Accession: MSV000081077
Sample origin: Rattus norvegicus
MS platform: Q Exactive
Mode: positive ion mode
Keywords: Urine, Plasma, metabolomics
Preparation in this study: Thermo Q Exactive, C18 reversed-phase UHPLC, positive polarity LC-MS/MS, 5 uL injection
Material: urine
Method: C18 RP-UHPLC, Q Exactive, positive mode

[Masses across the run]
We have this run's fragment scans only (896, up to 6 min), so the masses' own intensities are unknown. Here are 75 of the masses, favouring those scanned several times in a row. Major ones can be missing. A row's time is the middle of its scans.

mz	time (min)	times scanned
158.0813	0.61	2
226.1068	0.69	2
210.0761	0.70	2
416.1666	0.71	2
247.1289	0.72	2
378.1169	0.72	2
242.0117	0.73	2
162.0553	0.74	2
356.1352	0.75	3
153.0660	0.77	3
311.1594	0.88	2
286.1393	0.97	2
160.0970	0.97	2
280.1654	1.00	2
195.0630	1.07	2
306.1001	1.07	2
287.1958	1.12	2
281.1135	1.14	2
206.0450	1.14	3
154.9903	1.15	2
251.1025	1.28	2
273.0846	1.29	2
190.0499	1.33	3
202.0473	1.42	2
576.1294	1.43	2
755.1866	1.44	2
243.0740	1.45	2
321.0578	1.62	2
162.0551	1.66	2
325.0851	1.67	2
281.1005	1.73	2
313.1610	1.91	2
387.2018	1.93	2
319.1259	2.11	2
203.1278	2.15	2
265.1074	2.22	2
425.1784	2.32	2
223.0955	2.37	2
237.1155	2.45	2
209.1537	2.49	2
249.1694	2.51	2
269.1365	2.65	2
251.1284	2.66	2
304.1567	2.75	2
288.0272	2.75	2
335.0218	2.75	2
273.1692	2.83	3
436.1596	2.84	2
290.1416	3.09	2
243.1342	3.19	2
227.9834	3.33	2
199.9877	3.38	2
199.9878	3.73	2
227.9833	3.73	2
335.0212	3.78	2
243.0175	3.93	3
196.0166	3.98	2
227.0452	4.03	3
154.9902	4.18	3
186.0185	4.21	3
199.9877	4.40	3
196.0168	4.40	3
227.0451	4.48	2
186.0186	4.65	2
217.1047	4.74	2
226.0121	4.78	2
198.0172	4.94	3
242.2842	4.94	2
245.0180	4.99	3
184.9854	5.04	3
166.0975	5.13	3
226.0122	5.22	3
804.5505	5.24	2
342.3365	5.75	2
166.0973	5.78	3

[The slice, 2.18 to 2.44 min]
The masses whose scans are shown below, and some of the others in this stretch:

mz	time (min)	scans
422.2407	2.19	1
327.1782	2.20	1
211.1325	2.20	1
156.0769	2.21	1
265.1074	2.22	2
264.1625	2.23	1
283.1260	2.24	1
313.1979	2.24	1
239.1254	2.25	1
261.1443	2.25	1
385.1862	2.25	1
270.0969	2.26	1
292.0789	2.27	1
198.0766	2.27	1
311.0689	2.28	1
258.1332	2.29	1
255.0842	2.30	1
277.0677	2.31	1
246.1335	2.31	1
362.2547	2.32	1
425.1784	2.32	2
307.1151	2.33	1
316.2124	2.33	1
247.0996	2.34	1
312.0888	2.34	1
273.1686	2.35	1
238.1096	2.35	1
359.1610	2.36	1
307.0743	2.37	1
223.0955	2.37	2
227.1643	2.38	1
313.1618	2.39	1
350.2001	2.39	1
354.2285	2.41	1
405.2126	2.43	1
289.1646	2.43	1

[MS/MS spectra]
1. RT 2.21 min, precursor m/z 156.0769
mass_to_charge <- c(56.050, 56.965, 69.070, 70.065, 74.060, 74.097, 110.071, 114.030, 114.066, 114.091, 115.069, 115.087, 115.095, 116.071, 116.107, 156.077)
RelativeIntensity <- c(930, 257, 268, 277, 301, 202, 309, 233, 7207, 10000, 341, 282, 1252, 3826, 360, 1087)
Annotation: C6H10N3O2+; most likely C6H9N3O2 as [M+H]+. No structure assigned.

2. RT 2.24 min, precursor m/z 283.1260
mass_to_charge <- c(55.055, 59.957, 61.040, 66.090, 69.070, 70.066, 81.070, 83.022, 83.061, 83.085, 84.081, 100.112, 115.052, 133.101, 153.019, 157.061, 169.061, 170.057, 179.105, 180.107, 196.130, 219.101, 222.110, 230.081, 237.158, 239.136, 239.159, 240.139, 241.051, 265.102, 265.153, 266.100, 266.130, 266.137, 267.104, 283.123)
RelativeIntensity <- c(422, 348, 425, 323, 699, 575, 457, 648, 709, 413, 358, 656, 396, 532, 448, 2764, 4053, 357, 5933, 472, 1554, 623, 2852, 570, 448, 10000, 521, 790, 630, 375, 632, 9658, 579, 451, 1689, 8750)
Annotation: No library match. Candidate ion formulas, none certain: C11H20N2NaO5+, score 0.51. The first would be C11H20N2O5 as [M+Na]+. If C11H20N2NaO5+: fragment formulas: 266.100 C11H17NNaO5+, 239.136 C10H20N2NaO3+, 222.110 C10H17NNaO3+, 179.105 C9H16NaO2+, 169.061 C7H9N2O3+, 157.061 C6H9N2O3+, 153.019 C7H5O4+, 133.101 C10H13+, 100.112 C6H14N+, 83.085 C6H11+, 83.061 C4H7N2+, 81.070 C6H9+, 70.066 C4H8N+, 69.070 C5H9+, 55.055 C4H7+. Losses from the precursor: NH3 to 266.100, CO2 to 239.136.

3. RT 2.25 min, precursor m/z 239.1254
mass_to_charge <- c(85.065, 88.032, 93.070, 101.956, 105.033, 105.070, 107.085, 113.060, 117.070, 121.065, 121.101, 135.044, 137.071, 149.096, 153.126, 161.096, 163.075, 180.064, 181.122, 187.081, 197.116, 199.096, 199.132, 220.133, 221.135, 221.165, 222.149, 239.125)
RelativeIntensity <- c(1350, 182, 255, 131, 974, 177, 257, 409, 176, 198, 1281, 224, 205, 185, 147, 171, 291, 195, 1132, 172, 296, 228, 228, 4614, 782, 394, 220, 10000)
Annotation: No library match. Formula: undetermined. By mass alone: 113.060 C6H9O2+, 85.065 C5H9O+.

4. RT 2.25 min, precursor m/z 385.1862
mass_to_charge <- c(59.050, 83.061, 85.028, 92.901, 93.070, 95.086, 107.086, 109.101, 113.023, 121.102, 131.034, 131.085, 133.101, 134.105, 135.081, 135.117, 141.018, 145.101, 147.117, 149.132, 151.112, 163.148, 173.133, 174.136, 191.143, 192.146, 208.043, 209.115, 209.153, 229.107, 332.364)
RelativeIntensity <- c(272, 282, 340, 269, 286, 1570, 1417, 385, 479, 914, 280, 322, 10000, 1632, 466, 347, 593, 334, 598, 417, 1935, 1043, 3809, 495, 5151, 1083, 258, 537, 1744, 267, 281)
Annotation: C19H29O8+; most likely C19H28O8 as [M+H]+. No structure assigned. Confidence 0.86. Class: Fatty Acyls.
Chance of each structure for C19H28O8 [M+H]+:
CC1=CC(=O)CC(C)(C)C1C=CC(C)OC1OC(C(=O)O)C(O)C(O)C1O (in silico): 13%
something else: 87%
Assigned peaks:
m/z 209.153 C13H21O2+
m/z 191.143 C13H19O+
m/z 173.133 C13H17+
m/z 163.148 C12H19+
m/z 151.112 C10H15O+
m/z 149.132 C11H17+
m/z 147.117 C11H15+
m/z 141.018 C6H5O4+
m/z 135.081 C9H11O+
m/z 133.101 C10H13+
m/z 121.102 C9H13+
m/z 113.023 C5H5O3+
m/z 107.086 C8H11+
m/z 95.086 C7H11+

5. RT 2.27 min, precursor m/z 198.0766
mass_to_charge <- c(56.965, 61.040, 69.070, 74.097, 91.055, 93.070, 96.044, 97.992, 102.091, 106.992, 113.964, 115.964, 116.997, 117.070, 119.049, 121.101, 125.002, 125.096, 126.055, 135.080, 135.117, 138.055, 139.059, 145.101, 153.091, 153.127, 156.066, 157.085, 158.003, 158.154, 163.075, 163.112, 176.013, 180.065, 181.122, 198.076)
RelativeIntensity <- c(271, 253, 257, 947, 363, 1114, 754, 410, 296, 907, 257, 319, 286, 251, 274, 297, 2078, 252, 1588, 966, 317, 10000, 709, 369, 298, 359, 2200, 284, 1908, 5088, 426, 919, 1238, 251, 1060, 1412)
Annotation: Best ion formula, uncertain: C9H12NO4+. Confidence 0.89.
Assigned peaks:
m/z 198.076 C9H12NO4+ precursor
m/z 156.066 C7H10NO3+
m/z 138.055 C7H8NO2+
m/z 126.055 C6H8NO2+
m/z 96.044 C5H6NO+
m/z 93.070 C7H9+

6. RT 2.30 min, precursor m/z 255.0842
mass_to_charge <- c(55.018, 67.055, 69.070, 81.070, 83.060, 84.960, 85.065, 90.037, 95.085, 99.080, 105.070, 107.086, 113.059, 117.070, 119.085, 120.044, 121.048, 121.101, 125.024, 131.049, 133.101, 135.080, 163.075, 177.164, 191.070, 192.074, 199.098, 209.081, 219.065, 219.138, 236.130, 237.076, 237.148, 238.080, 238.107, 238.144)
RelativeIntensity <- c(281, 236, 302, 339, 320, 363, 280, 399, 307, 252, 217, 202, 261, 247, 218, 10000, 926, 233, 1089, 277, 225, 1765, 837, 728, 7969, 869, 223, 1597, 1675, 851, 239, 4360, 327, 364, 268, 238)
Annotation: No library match. Candidate ion formulas, none certain: C6H16N4O5P+, score 0.32.

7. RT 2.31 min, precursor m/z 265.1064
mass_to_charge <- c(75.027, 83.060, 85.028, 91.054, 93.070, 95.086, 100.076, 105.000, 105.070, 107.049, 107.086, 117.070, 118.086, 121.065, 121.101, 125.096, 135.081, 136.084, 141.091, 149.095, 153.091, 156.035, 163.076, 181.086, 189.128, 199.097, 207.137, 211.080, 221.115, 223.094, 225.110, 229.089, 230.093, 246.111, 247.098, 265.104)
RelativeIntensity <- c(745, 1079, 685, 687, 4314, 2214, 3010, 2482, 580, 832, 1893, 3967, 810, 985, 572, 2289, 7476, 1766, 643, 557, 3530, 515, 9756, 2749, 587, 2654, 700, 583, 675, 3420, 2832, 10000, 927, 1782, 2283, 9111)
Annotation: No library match. Formula: undetermined. By mass alone: 135.081 C9H11O+, 125.096 C8H13O+, 121.101 C9H13+, 121.065 C8H9O+, 118.086 C5H12NO2+, 117.070 C9H9+, 107.086 C8H11+, 107.049 C7H7O+, 105.070 C8H9+, 100.076 C5H10NO+, 95.086 C7H11+, 93.070 C7H9+, 91.054 C7H7+, 85.028 C4H5O2+, 83.060 C4H7N2+.

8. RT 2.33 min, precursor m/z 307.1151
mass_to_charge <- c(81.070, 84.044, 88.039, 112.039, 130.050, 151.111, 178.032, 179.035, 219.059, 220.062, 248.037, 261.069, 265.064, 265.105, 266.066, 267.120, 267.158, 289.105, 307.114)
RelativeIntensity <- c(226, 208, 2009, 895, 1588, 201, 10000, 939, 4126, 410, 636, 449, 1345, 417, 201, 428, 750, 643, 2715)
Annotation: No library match. Formula: undetermined. By mass alone: 130.050 C5H8NO3+, 112.039 C5H6NO2+, 88.039 C3H6NO2+.

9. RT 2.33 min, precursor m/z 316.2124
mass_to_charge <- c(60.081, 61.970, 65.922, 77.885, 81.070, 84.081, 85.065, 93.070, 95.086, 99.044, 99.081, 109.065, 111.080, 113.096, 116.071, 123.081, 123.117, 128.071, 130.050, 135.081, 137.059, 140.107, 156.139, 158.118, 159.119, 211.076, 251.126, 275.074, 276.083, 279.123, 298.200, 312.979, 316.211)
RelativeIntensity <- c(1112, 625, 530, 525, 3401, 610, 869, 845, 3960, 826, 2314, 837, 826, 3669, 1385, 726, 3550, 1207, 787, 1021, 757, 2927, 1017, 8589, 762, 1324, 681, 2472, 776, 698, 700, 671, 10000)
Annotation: C16H30NO5+; most likely C16H29NO5 as [M+H]+. No structure assigned. Confidence 0.72.
Assigned peaks:
m/z 316.211 C16H30NO5+ precursor
m/z 298.200 C16H28NO4+
m/z 158.118 C8H16NO2+
m/z 156.139 C9H18NO+
m/z 140.107 C8H14NO+
m/z 137.059 C8H9O2+
m/z 135.081 C9H11O+
m/z 130.050 C5H8NO3+
m/z 128.071 C6H10NO2+
m/z 123.117 C9H15+
m/z 123.081 C8H11O+
m/z 116.071 C5H10NO2+
m/z 113.096 C7H13O+
m/z 111.080 C7H11O+
m/z 109.065 C7H9O+
m/z 99.081 C6H11O+
m/z 99.044 C5H7O2+
m/z 95.086 C7H11+
m/z 93.070 C7H9+
m/z 85.065 C5H9O+
m/z 84.081 C5H10N+
m/z 81.070 C6H9+
m/z 60.081 C3H10N+

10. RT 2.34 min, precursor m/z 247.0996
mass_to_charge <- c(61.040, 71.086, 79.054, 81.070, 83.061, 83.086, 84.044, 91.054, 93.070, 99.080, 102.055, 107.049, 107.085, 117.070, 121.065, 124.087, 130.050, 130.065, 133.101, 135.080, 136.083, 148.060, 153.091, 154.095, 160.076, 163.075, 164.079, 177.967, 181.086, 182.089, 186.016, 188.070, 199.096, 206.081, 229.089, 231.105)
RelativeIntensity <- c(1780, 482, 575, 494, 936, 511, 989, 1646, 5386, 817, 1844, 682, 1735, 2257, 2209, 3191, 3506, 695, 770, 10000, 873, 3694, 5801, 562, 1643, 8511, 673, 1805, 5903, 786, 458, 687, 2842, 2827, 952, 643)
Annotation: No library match. Formula: undetermined. Losses from the precursor: CH4S to 199.096. By mass alone: 133.101 C10H13+, 130.065 C9H8N+, 117.070 C9H9+, 107.085 C8H11+, 99.080 C6H11O+, 93.070 C7H9+, 91.054 C7H7+, 83.086 C6H11+, 83.061 C4H7N2+, 79.054 C6H7+.

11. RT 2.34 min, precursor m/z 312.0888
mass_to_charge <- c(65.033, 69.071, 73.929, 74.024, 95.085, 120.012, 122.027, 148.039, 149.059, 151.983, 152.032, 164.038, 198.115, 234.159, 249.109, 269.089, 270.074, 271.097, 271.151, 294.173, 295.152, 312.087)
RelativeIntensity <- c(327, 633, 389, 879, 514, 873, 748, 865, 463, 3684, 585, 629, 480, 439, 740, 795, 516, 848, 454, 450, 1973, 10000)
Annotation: Composition C12H19NNaO5S+; not identified further. This ion alone may not settle the call.

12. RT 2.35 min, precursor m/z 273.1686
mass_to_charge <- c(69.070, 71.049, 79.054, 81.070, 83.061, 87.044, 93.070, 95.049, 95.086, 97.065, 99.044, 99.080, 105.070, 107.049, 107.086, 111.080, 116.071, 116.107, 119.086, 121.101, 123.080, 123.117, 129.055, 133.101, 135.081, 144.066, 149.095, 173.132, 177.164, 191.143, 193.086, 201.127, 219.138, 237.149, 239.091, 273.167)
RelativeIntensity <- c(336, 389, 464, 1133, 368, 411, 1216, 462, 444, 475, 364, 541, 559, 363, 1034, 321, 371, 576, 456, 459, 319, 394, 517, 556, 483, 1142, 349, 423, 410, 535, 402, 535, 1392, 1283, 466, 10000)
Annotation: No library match. Formula: undetermined. Losses from the precursor: 3 H2O to 219.138. By mass alone: 173.132 C13H17+, 133.101 C10H13+, 129.055 C6H9O3+, 123.117 C9H15+, 121.101 C9H13+, 119.086 C9H11+, 116.107 C6H14NO+, 111.080 C7H11O+, 107.086 C8H11+, 105.070 C8H9+, 99.044 C5H7O2+, 97.065 C6H9O+, 95.086 C7H11+, 95.049 C6H7O+, 93.070 C7H9+, 87.044 C4H7O2+, 83.061 C4H7N2+, 81.070 C6H9+, 79.054 C6H7+, 71.049 C4H7O+, 69.070 C5H9+.

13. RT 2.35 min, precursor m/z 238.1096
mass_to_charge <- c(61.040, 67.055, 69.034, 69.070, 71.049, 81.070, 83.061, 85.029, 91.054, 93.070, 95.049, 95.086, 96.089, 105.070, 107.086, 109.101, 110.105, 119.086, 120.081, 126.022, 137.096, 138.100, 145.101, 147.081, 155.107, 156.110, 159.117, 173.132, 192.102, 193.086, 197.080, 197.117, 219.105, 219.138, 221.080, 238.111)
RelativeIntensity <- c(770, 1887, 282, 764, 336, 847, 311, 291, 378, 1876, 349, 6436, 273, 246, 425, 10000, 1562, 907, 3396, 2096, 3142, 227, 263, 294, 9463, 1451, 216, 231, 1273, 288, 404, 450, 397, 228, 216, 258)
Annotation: Best ion formula, uncertain: C9H20NO4S+. This scan alone may not settle the call. Confidence 0.70.
Assigned peaks:
m/z 238.111 C9H20NO4S+ precursor
m/z 155.107 C9H15O2+
m/z 137.096 C9H13O+
m/z 126.022 C2H8NO3S+
m/z 120.081 C8H10N+
m/z 119.086 C9H11+
m/z 109.101 C8H13+
m/z 107.086 C8H11+
m/z 95.086 C7H11+
m/z 93.070 C7H9+
m/z 81.070 C6H9+
m/z 69.070 C5H9+
m/z 67.055 C5H7+

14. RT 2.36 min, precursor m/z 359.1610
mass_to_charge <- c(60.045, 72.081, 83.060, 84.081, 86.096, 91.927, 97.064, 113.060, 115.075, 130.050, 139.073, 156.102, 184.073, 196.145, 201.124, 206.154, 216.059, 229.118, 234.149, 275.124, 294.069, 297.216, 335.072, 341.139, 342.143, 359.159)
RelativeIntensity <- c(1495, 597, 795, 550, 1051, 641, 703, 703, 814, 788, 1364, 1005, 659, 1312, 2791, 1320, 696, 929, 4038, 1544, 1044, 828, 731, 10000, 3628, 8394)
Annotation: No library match. Formula: undetermined. By mass alone: 156.102 C8H14NO2+, 130.050 C5H8NO3+, 115.075 C6H11O2+, 113.060 C6H9O2+, 86.096 C5H12N+, 84.081 C5H10N+, 83.060 C4H7N2+, 72.081 C4H10N+, 60.045 C2H6NO+.

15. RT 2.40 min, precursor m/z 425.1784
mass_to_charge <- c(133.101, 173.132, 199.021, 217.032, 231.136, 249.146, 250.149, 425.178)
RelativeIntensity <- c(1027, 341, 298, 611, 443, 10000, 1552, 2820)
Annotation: C19H30NaO9+; most likely C19H30O9 as [M+Na]+. No structure assigned. Confidence 0.93.
Assigned peaks:
m/z 425.178 C19H30NaO9+ precursor
m/z 249.146 C13H22NaO3+
m/z 231.136 C13H20NaO2+
m/z 217.032 C6H10NaO7+
m/z 133.101 C10H13+

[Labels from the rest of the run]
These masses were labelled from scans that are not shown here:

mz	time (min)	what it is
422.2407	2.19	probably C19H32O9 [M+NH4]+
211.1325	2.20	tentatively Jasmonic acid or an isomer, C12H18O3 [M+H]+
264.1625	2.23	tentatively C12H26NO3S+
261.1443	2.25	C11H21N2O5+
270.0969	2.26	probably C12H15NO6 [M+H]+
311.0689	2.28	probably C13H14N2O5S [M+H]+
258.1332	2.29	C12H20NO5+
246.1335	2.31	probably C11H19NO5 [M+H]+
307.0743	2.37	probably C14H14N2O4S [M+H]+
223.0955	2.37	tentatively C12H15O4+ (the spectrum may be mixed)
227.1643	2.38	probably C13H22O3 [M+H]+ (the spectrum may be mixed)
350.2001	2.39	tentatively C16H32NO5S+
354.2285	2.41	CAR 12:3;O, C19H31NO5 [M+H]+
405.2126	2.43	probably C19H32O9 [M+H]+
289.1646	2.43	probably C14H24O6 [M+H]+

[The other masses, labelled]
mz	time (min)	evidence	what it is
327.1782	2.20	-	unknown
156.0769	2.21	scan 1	probably C6H9N3O2 [M+H]+
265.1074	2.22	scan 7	unknown
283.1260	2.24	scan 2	unknown
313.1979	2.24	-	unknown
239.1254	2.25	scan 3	unknown
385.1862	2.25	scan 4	probably C19H28O8 [M+H]+
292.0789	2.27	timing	probably [M+Na]+ of the molecule that gives 270.0969 (C12H15NO6)
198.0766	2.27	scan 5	tentatively C9H12NO4+
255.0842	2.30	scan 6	unknown
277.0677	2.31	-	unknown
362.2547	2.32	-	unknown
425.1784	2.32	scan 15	probably C19H30O9 [M+Na]+
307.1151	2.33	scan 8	unknown
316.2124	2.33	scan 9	probably C16H29NO5 [M+H]+
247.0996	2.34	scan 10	unknown
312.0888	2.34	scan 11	probably C12H19NNaO5S+
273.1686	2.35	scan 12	unknown
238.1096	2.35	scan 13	tentatively C9H20NO4S+
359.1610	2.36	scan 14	unknown
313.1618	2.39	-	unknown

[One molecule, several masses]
- At 2.26 min, 2 masses probably come from one molecule, C12H15NO6: 270.0969 [M+H]+ and 292.0789 [M+Na]+.